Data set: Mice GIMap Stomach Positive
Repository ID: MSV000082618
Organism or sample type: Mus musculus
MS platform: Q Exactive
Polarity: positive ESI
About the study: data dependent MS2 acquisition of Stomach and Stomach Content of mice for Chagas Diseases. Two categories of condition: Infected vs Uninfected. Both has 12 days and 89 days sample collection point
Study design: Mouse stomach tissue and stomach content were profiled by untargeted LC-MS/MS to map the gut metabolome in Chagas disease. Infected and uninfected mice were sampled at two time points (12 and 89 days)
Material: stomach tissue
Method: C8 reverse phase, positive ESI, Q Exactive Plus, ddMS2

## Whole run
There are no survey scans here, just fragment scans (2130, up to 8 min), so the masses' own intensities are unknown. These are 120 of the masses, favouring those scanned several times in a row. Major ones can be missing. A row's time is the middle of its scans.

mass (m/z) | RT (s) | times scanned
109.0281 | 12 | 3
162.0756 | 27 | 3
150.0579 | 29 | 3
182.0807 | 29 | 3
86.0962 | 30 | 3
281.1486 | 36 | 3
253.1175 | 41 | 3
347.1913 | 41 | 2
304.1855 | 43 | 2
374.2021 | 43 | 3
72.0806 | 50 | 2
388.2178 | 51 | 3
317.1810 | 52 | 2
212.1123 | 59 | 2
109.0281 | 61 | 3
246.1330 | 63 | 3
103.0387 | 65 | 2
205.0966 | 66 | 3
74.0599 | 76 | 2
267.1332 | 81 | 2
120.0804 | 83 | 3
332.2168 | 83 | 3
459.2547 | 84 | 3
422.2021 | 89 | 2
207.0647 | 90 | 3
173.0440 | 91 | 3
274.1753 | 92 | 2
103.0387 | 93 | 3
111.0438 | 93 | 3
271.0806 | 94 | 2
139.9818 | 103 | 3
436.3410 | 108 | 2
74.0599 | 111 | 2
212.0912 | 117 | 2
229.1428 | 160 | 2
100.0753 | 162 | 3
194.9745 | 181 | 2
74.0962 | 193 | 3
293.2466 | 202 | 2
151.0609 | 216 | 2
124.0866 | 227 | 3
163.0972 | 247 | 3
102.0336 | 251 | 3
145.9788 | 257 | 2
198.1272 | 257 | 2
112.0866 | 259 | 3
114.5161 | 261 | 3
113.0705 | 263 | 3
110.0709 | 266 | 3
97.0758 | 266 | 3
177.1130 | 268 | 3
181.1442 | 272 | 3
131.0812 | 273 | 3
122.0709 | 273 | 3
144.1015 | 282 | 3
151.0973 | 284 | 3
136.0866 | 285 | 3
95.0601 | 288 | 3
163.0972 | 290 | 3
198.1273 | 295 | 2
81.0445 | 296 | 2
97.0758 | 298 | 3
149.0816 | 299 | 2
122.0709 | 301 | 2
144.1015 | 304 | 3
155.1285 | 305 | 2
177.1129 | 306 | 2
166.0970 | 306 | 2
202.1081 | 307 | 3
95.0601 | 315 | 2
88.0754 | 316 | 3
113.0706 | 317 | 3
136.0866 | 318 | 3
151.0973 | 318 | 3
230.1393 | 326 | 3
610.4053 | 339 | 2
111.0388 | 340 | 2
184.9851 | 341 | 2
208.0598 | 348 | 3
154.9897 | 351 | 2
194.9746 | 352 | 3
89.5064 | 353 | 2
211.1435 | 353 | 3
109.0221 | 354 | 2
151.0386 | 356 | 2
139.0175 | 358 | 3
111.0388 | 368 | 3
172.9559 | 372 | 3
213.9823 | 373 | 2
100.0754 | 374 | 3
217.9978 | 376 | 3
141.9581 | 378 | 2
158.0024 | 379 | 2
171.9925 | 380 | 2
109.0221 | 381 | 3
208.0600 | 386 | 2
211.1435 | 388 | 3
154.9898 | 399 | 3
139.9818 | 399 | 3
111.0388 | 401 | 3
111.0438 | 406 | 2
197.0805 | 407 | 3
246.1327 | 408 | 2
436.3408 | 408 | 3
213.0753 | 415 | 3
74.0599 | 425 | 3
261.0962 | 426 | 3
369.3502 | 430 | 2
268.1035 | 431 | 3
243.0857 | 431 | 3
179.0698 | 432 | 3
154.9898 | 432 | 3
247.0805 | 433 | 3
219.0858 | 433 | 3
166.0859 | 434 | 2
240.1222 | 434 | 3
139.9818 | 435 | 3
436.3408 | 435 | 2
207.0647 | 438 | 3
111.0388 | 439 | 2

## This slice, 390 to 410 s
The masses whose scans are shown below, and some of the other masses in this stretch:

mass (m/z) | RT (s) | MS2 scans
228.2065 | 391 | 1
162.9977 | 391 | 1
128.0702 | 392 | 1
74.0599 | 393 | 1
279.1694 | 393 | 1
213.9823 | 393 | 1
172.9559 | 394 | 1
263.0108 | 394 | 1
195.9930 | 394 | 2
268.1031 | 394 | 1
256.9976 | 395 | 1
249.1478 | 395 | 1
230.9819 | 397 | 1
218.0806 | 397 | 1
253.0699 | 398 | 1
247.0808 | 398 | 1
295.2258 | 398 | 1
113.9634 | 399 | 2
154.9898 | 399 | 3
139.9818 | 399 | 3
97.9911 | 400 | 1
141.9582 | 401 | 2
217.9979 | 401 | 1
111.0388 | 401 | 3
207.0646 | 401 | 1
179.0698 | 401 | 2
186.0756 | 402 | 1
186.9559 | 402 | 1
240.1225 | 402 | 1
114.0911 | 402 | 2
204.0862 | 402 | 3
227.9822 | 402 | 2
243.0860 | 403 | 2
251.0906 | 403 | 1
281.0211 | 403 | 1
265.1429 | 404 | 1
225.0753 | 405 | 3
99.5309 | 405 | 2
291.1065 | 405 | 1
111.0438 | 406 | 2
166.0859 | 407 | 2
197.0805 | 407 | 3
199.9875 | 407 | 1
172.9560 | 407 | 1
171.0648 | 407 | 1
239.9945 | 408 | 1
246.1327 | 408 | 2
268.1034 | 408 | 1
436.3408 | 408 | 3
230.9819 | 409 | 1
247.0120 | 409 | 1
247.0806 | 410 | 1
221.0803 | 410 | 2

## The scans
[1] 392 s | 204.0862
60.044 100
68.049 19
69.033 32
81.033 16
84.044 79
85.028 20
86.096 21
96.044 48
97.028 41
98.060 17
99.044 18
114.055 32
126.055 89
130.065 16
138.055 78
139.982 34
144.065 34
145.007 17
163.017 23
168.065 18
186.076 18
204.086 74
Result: Ion formula C8H14NO5+; adduct and structure open. Class: Organooxygen compounds.
Peaks:
- 60.044 C2H6NO+
- 68.049 C4H6N+
- 69.033 C4H5O+
- 81.033 C5H5O+
- 84.044 C4H6NO+
- 85.028 C4H5O2+
- 86.096 C5H12N+
- 96.044 C5H6NO+
- 97.028 C5H5O2+
- 98.060 C5H8NO+
- 99.044 C5H7O2+
- 114.055 C5H8NO2+ (loss of C3H6O3)
- 126.055 C6H8NO2+ (loss of C2H6O3)
- 138.055 C7H8NO2+
- 144.065 C6H10NO3+ (loss of C2H4O2)
- 168.065 C8H10NO3+ (loss of 2 H2O)
- 186.076 C8H12NO4+ (loss of H2O)
- 204.086 precursor

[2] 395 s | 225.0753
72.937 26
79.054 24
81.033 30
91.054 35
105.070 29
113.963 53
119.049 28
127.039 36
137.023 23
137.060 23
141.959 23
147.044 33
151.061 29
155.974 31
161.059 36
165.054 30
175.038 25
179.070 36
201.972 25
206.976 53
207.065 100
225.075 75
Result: Ion formula C11H13O5+; adduct and structure open.
Peaks:
- 79.054 C6H7+
- 81.033 C5H5O+
- 91.054 C7H7+
- 105.070 C8H9+
- 119.049 C8H7O+
- 127.039 C6H7O3+ (loss of C5H6O2)
- 137.023 C7H5O3+ (loss of C4H8O2)
- 137.060 C8H9O2+ (loss of C3H4O3)
- 147.044 C9H7O2+ (loss of C2H6O3)
- 161.059 C10H9O2+ (loss of CH2O2 + H2O)
- 165.054 C9H9O3+ (loss of C2H4O2)
- 175.038 C10H7O3+
- 179.070 C10H11O3+ (loss of CH2O2)
- 207.065 C11H11O4+ (loss of H2O)
- 225.075 precursor

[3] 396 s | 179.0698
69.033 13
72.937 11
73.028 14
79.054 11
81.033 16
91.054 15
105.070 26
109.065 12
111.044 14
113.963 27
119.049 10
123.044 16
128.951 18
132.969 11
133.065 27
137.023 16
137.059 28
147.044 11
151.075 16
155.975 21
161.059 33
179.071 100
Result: Ion formula C10H11O3+; adduct and structure open.
Peaks:
- 69.033 C4H5O+
- 73.028 C3H5O2+
- 79.054 C6H7+
- 81.033 C5H5O+ (loss of C5H6O2)
- 91.054 C7H7+ (loss of C3H4O3)
- 105.070 C8H9+ (loss of C2H2O3)
- 109.065 C7H9O+ (loss of C3H2O2)
- 111.044 C6H7O2+ (loss of C4H4O)
- 119.049 C8H7O+ (loss of C2H4O2)
- 123.044 C7H7O2+ (loss of C3H4O)
- 133.065 C9H9O+ (loss of CH2O2)
- 137.023 C7H5O3+ (loss of C3H6)
- 137.059 C8H9O2+ (loss of C2H2O)
- 147.044 C9H7O2+ (loss of CH4O)
- 151.075 C9H11O2+ (loss of CO)
- 161.059 C10H9O2+ (loss of H2O)
- 179.071 precursor

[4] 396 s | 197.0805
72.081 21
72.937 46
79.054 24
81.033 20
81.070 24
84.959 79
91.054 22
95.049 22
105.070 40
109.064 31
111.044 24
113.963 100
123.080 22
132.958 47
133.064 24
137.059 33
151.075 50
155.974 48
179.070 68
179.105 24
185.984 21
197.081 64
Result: Losses from the precursor: H2O to 179.070, CH2O2 to 151.075, C2H4O2 to 137.059, CH2O2 + H2O to 133.064. By mass alone: 151.075 C9H11O2+, 137.059 C8H9O2+, 123.080 C8H11O+, 111.044 C6H7O2+, 109.064 C7H9O+, 105.070 C8H9+, 95.049 C6H7O+, 91.054 C7H7+, 81.070 C6H9+, 81.033 C5H5O+, 79.054 C6H7+.

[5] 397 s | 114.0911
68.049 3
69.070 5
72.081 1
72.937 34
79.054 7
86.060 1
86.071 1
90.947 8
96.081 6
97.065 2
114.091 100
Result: C6H12NO+; most likely C6H11NO as [M+H]+. No structure assigned.

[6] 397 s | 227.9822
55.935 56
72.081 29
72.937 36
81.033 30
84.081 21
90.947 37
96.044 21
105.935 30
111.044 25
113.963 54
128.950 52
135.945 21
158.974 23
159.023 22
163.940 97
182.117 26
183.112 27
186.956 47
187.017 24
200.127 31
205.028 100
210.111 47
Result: Probably not a sample metabolite as such: iron adduct ion, FeC6H8N2O4+.

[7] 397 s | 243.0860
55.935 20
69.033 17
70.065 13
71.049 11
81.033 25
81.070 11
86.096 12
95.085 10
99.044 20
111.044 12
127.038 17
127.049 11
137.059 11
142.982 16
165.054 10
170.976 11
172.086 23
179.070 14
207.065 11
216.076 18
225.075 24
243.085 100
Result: Losses from the precursor: H2O to 225.075, HCN to 216.076, CH2O2 + H2O to 179.070, C6H10O5 to 81.033. By mass alone: 172.086 C10H10N3+, 137.059 C8H9O2+, 111.044 C6H7O2+, 99.044 C5H7O2+, 95.085 C7H11+, 81.070 C6H9+, 81.033 C5H5O+, 71.049 C4H7O+, 70.065 C4H8N+, 69.033 C4H5O+.

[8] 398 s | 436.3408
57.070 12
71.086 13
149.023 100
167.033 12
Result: C26H46NO4+; most likely C26H42O4 as [M+NH4]+. No structure assigned. Class: Benzene and substituted derivatives.
Peaks:
- 57.070 C4H9+
- 71.086 C5H11+
- 149.023 C8H5O3+
- 167.033 C8H7O4+

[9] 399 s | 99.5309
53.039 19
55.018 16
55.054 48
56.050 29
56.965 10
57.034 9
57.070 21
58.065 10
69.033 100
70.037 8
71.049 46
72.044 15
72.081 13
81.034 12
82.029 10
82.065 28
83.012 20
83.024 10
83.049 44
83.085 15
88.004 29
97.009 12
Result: Not annotated.

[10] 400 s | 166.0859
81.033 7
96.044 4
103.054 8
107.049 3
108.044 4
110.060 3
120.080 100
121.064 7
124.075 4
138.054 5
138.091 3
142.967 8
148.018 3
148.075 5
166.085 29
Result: Ion formula C9H12NO2+; adduct and structure open.
Peaks:
- 81.033 C5H5O+ (loss of C4H7NO)
- 96.044 C5H6NO+ (loss of C4H6O)
- 103.054 C8H7+ (loss of CH5NO2)
- 120.080 C8H10N+ (loss of CH2O2)
- 121.064 C8H9O+ (loss of CH3NO)
- 124.075 C7H10NO+ (loss of C2H2O)
- 138.054 C7H8NO2+ (loss of C2H4)
- 148.075 C9H10NO+ (loss of H2O)
- 166.085 precursor

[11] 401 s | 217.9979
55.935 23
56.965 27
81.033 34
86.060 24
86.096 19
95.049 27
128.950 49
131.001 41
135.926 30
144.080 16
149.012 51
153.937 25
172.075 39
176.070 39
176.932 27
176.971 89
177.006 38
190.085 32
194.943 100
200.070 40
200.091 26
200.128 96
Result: Probably not a sample metabolite as such: iron adduct ion, FeC5H10N2O4+.

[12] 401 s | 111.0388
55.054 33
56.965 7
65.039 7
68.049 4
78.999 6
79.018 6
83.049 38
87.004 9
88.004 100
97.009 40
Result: No confident match or formula.

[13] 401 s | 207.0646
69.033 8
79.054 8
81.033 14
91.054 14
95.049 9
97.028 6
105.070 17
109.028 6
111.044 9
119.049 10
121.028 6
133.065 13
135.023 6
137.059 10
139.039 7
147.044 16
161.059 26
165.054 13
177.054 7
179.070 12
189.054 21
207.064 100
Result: Ion formula C11H11O4+; adduct and structure open.
Peaks:
- 69.033 C4H5O+
- 79.054 C6H7+
- 81.033 C5H5O+
- 91.054 C7H7+
- 95.049 C6H7O+
- 97.028 C5H5O2+
- 105.070 C8H9+
- 109.028 C6H5O2+ (loss of C5H6O2)
- 111.044 C6H7O2+ (loss of C5H4O2)
- 119.049 C8H7O+ (loss of C3H4O3)
- 121.028 C7H5O2+ (loss of C4H6O2)
- 133.065 C9H9O+ (loss of C2H2O3)
- 137.059 C8H9O2+ (loss of C3H2O2)
- 139.039 C7H7O3+ (loss of C4H4O)
- 147.044 C9H7O2+ (loss of C2H4O2)
- 161.059 C10H9O2+ (loss of CH2O2)
- 165.054 C9H9O3+ (loss of C2H2O)
- 177.054 C10H9O3+ (loss of CH2O)
- 179.070 C10H11O3+ (loss of CO)
- 189.054 C11H9O3+ (loss of H2O)
- 207.064 precursor

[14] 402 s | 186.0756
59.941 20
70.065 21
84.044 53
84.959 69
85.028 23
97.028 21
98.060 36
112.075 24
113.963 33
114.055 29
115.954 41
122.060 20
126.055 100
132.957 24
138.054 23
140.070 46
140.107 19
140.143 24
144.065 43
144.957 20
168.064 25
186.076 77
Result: Ion formula C8H12NO4+; adduct and structure open.
Peaks:
- 70.065 C4H8N+
- 84.044 C4H6NO+
- 85.028 C4H5O2+
- 97.028 C5H5O2+ (loss of C3H7NO2)
- 98.060 C5H8NO+ (loss of C3H4O3)
- 112.075 C6H10NO+ (loss of C2H2O3)
- 114.055 C5H8NO2+ (loss of C3H4O2)
- 122.060 C7H8NO+ (loss of CH2O2 + H2O)
- 126.055 C6H8NO2+ (loss of C2H4O2)
- 138.054 C7H8NO2+ (loss of CH4O2)
- 140.070 C7H10NO2+ (loss of CH2O2)
- 144.065 C6H10NO3+ (loss of C2H2O)
- 186.076 precursor

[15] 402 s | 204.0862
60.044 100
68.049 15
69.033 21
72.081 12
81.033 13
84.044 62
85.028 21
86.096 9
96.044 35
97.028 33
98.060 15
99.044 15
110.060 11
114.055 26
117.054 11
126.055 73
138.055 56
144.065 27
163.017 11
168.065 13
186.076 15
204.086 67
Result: Ion formula C8H14NO5+; adduct and structure open. Class: Organooxygen compounds.
Peaks:
- 60.044 C2H6NO+
- 68.049 C4H6N+
- 69.033 C4H5O+
- 72.081 C4H10N+
- 81.033 C5H5O+
- 84.044 C4H6NO+
- 85.028 C4H5O2+
- 86.096 C5H12N+
- 96.044 C5H6NO+
- 97.028 C5H5O2+
- 98.060 C5H8NO+
- 99.044 C5H7O2+
- 110.060 C6H8NO+ (loss of C2H6O4)
- 114.055 C5H8NO2+ (loss of C3H6O3)
- 117.054 C5H9O3+ (loss of C3H5NO2)
- 126.055 C6H8NO2+ (loss of C2H6O3)
- 138.055 C7H8NO2+
- 144.065 C6H10NO3+ (loss of C2H4O2)
- 168.065 C8H10NO3+ (loss of 2 H2O)
- 186.076 C8H12NO4+ (loss of H2O)
- 204.086 precursor

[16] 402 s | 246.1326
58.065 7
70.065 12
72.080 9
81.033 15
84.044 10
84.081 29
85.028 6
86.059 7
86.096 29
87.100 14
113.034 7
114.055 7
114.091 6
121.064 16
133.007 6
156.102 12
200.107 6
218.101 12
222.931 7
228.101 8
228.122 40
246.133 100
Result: Best ion formula, uncertain: C11H20NO5+. This scan alone may not settle the call.
Peaks:
- 58.065 C3H8N+
- 70.065 C4H8N+
- 72.080 C4H10N+
- 81.033 C5H5O+
- 84.044 C4H6NO+
- 84.081 C5H10N+
- 85.028 C4H5O2+
- 86.059 C4H8NO+
- 86.096 C5H12N+
- 114.055 C5H8NO2+
- 114.091 C6H12NO+
- 121.064 C8H9O+
- 156.102 C8H14NO2+ (loss of C3H6O3)
- 218.101 C9H16NO5+ (loss of C2H4)
- 228.122 C11H18NO4+ (loss of H2O)
- 246.133 precursor

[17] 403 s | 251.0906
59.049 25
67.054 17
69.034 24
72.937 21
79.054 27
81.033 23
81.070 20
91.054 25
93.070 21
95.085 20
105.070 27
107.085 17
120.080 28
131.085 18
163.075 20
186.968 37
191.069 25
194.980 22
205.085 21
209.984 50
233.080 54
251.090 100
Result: Losses from the precursor: H2O to 233.080, CH2O2 to 205.085, C2H4O2 to 191.069. By mass alone: 131.085 C10H11+, 120.080 C8H10N+, 107.085 C8H11+, 105.070 C8H9+, 95.085 C7H11+, 93.070 C7H9+, 91.054 C7H7+, 81.070 C6H9+, 81.033 C5H5O+, 79.054 C6H7+, 69.034 C4H5O+, 67.054 C5H7+, 59.049 C3H7O+.

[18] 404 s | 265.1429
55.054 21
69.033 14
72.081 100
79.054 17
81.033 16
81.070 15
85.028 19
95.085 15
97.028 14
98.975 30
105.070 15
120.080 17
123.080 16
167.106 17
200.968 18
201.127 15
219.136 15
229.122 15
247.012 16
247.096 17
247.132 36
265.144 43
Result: Losses from the precursor: H2O to 247.132, 2 H2O to 229.122, CH2O2 + H2O to 201.127. By mass alone: 123.080 C8H11O+, 120.080 C8H10N+, 105.070 C8H9+, 97.028 C5H5O2+, 95.085 C7H11+, 85.028 C4H5O2+, 81.070 C6H9+, 81.033 C5H5O+, 79.054 C6H7+, 72.081 C4H10N+, 69.033 C4H5O+, 55.054 C4H7+.

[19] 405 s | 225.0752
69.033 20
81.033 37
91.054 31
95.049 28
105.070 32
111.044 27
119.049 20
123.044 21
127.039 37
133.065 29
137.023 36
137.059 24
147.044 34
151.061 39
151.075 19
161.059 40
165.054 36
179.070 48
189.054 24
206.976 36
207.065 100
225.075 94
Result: Precursor ion composition C11H13O5+; no structure assigned.
Peaks:
- 69.033 C4H5O+
- 81.033 C5H5O+
- 91.054 C7H7+
- 95.049 C6H7O+
- 105.070 C8H9+
- 111.044 C6H7O2+
- 119.049 C8H7O+
- 123.044 C7H7O2+
- 127.039 C6H7O3+ (loss of C5H6O2)
- 133.065 C9H9O+ (loss of C2H4O4)
- 137.023 C7H5O3+ (loss of C4H8O2)
- 137.059 C8H9O2+ (loss of C3H4O3)
- 147.044 C9H7O2+ (loss of C2H6O3)
- 151.075 C9H11O2+ (loss of C2H2O3)
- 161.059 C10H9O2+ (loss of CH2O2 + H2O)
- 165.054 C9H9O3+ (loss of C2H4O2)
- 179.070 C10H11O3+ (loss of CH2O2)
- 189.054 C11H9O3+ (loss of 2 H2O)
- 207.065 C11H11O4+ (loss of H2O)
- 225.075 precursor

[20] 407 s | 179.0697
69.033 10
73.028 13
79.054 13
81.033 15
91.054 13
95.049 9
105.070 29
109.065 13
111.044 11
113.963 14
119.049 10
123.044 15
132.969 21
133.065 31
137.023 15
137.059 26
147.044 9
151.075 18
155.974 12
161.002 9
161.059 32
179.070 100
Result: Ion formula C10H11O3+; adduct and structure open.
Peaks:
- 69.033 C4H5O+
- 73.028 C3H5O2+
- 79.054 C6H7+
- 81.033 C5H5O+ (loss of C5H6O2)
- 91.054 C7H7+ (loss of C3H4O3)
- 95.049 C6H7O+ (loss of C4H4O2)
- 105.070 C8H9+ (loss of C2H2O3)
- 109.065 C7H9O+ (loss of C3H2O2)
- 111.044 C6H7O2+ (loss of C4H4O)
- 119.049 C8H7O+ (loss of C2H4O2)
- 123.044 C7H7O2+ (loss of C3H4O)
- 133.065 C9H9O+ (loss of CH2O2)
- 137.023 C7H5O3+ (loss of C3H6)
- 137.059 C8H9O2+ (loss of C2H2O)
- 147.044 C9H7O2+ (loss of CH4O)
- 151.075 C9H11O2+ (loss of CO)
- 161.059 C10H9O2+ (loss of H2O)
- 179.070 precursor

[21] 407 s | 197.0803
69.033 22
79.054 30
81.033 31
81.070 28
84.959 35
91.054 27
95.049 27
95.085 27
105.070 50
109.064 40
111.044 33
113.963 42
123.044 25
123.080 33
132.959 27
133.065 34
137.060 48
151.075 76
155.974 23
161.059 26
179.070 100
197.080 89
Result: Formula only (level 4): ion C10H13O4+; adduct uncertain.
Peaks:
- 69.033 C4H5O+
- 79.054 C6H7+
- 81.033 C5H5O+
- 81.070 C6H9+
- 91.054 C7H7+
- 95.049 C6H7O+
- 95.085 C7H11+
- 105.070 C8H9+ (loss of C2H4O4)
- 109.064 C7H9O+ (loss of C3H4O3)
- 111.044 C6H7O2+ (loss of C4H6O2)
- 123.044 C7H7O2+ (loss of C3H6O2)
- 123.080 C8H11O+ (loss of C2H2O3)
- 133.065 C9H9O+ (loss of CH2O2 + H2O)
- 137.060 C8H9O2+ (loss of C2H4O2)
- 151.075 C9H11O2+ (loss of CH2O2)
- 161.059 C10H9O2+ (loss of 2 H2O)
- 179.070 C10H11O3+ (loss of H2O)
- 197.080 precursor

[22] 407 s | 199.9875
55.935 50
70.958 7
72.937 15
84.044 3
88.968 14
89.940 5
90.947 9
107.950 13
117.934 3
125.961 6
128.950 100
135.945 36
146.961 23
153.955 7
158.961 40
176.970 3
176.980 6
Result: Likely inorganic or metal-containing ion.

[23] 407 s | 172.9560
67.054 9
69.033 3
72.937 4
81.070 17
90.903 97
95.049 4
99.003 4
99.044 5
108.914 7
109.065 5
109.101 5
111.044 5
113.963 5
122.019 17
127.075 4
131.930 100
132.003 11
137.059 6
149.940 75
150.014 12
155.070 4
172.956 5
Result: Likely inorganic or metal-containing ion.

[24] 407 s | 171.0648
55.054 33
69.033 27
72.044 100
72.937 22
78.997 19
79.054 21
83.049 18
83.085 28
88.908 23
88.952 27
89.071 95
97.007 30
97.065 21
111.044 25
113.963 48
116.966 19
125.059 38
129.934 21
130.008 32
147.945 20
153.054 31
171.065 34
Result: Best ion formula, uncertain: C8H11O4+. Some main peaks are unassigned, so the spectrum may be mixed.

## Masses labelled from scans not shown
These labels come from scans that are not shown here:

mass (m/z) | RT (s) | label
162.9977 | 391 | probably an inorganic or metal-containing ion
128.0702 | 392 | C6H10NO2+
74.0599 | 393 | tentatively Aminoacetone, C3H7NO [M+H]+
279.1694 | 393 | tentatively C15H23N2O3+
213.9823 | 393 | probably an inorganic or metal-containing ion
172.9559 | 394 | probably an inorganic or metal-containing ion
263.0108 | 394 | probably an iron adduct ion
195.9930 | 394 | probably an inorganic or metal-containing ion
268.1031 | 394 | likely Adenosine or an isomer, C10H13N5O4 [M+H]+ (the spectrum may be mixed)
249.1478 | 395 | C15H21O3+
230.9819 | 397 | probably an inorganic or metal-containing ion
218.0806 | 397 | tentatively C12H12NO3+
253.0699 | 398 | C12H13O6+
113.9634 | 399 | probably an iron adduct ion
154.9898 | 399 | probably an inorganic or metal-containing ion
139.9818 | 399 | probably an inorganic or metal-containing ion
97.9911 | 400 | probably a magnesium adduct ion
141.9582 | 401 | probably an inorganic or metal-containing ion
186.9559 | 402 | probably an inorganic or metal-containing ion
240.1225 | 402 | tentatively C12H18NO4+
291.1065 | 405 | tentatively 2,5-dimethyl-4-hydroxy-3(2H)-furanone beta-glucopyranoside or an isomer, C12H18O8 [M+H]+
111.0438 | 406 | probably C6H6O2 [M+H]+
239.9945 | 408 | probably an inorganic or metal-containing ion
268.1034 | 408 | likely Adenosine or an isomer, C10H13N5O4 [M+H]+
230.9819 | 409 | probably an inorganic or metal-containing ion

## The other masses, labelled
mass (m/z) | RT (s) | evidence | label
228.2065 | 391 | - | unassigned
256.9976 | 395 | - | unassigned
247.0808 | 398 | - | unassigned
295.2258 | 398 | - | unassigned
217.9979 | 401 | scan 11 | probably an iron adduct ion
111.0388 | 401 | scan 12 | unassigned
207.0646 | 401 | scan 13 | C11H11O4+
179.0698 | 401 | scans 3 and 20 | C10H11O3+
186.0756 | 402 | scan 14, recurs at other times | C8H12NO4+ (perhaps background, or a peak's tail)
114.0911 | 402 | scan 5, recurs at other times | probably C6H11NO [M+H]+ (perhaps background, or a peak's tail)
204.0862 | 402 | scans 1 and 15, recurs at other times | C8H14NO5+ (perhaps background, or a peak's tail)
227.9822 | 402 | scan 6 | probably an iron adduct ion
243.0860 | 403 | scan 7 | unassigned
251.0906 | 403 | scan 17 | unassigned
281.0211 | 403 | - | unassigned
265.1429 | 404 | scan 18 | unassigned
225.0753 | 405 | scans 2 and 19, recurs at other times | C11H13O5+ (perhaps background, or a peak's tail)
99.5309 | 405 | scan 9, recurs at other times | unassigned (perhaps background, or a peak's tail)
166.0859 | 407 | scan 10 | C9H12NO2+
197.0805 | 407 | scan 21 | C10H13O4+
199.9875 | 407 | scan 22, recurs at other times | probably an inorganic or metal-containing ion (perhaps background, or a peak's tail)
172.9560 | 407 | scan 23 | probably an inorganic or metal-containing ion
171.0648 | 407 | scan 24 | tentatively C8H11O4+ (the spectrum may be mixed)
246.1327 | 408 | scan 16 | tentatively C11H20NO5+
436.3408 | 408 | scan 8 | probably C26H42O4 [M+NH4]+
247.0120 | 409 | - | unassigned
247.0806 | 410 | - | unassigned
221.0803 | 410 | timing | probably [2M+H]+ of the molecule that gives 111.0438 (C6H6O2)

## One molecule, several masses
- At 406 s, 2 masses probably come from one molecule, C6H6O2: 111.0438 [M+H]+ and 221.0803 [2M+H]+.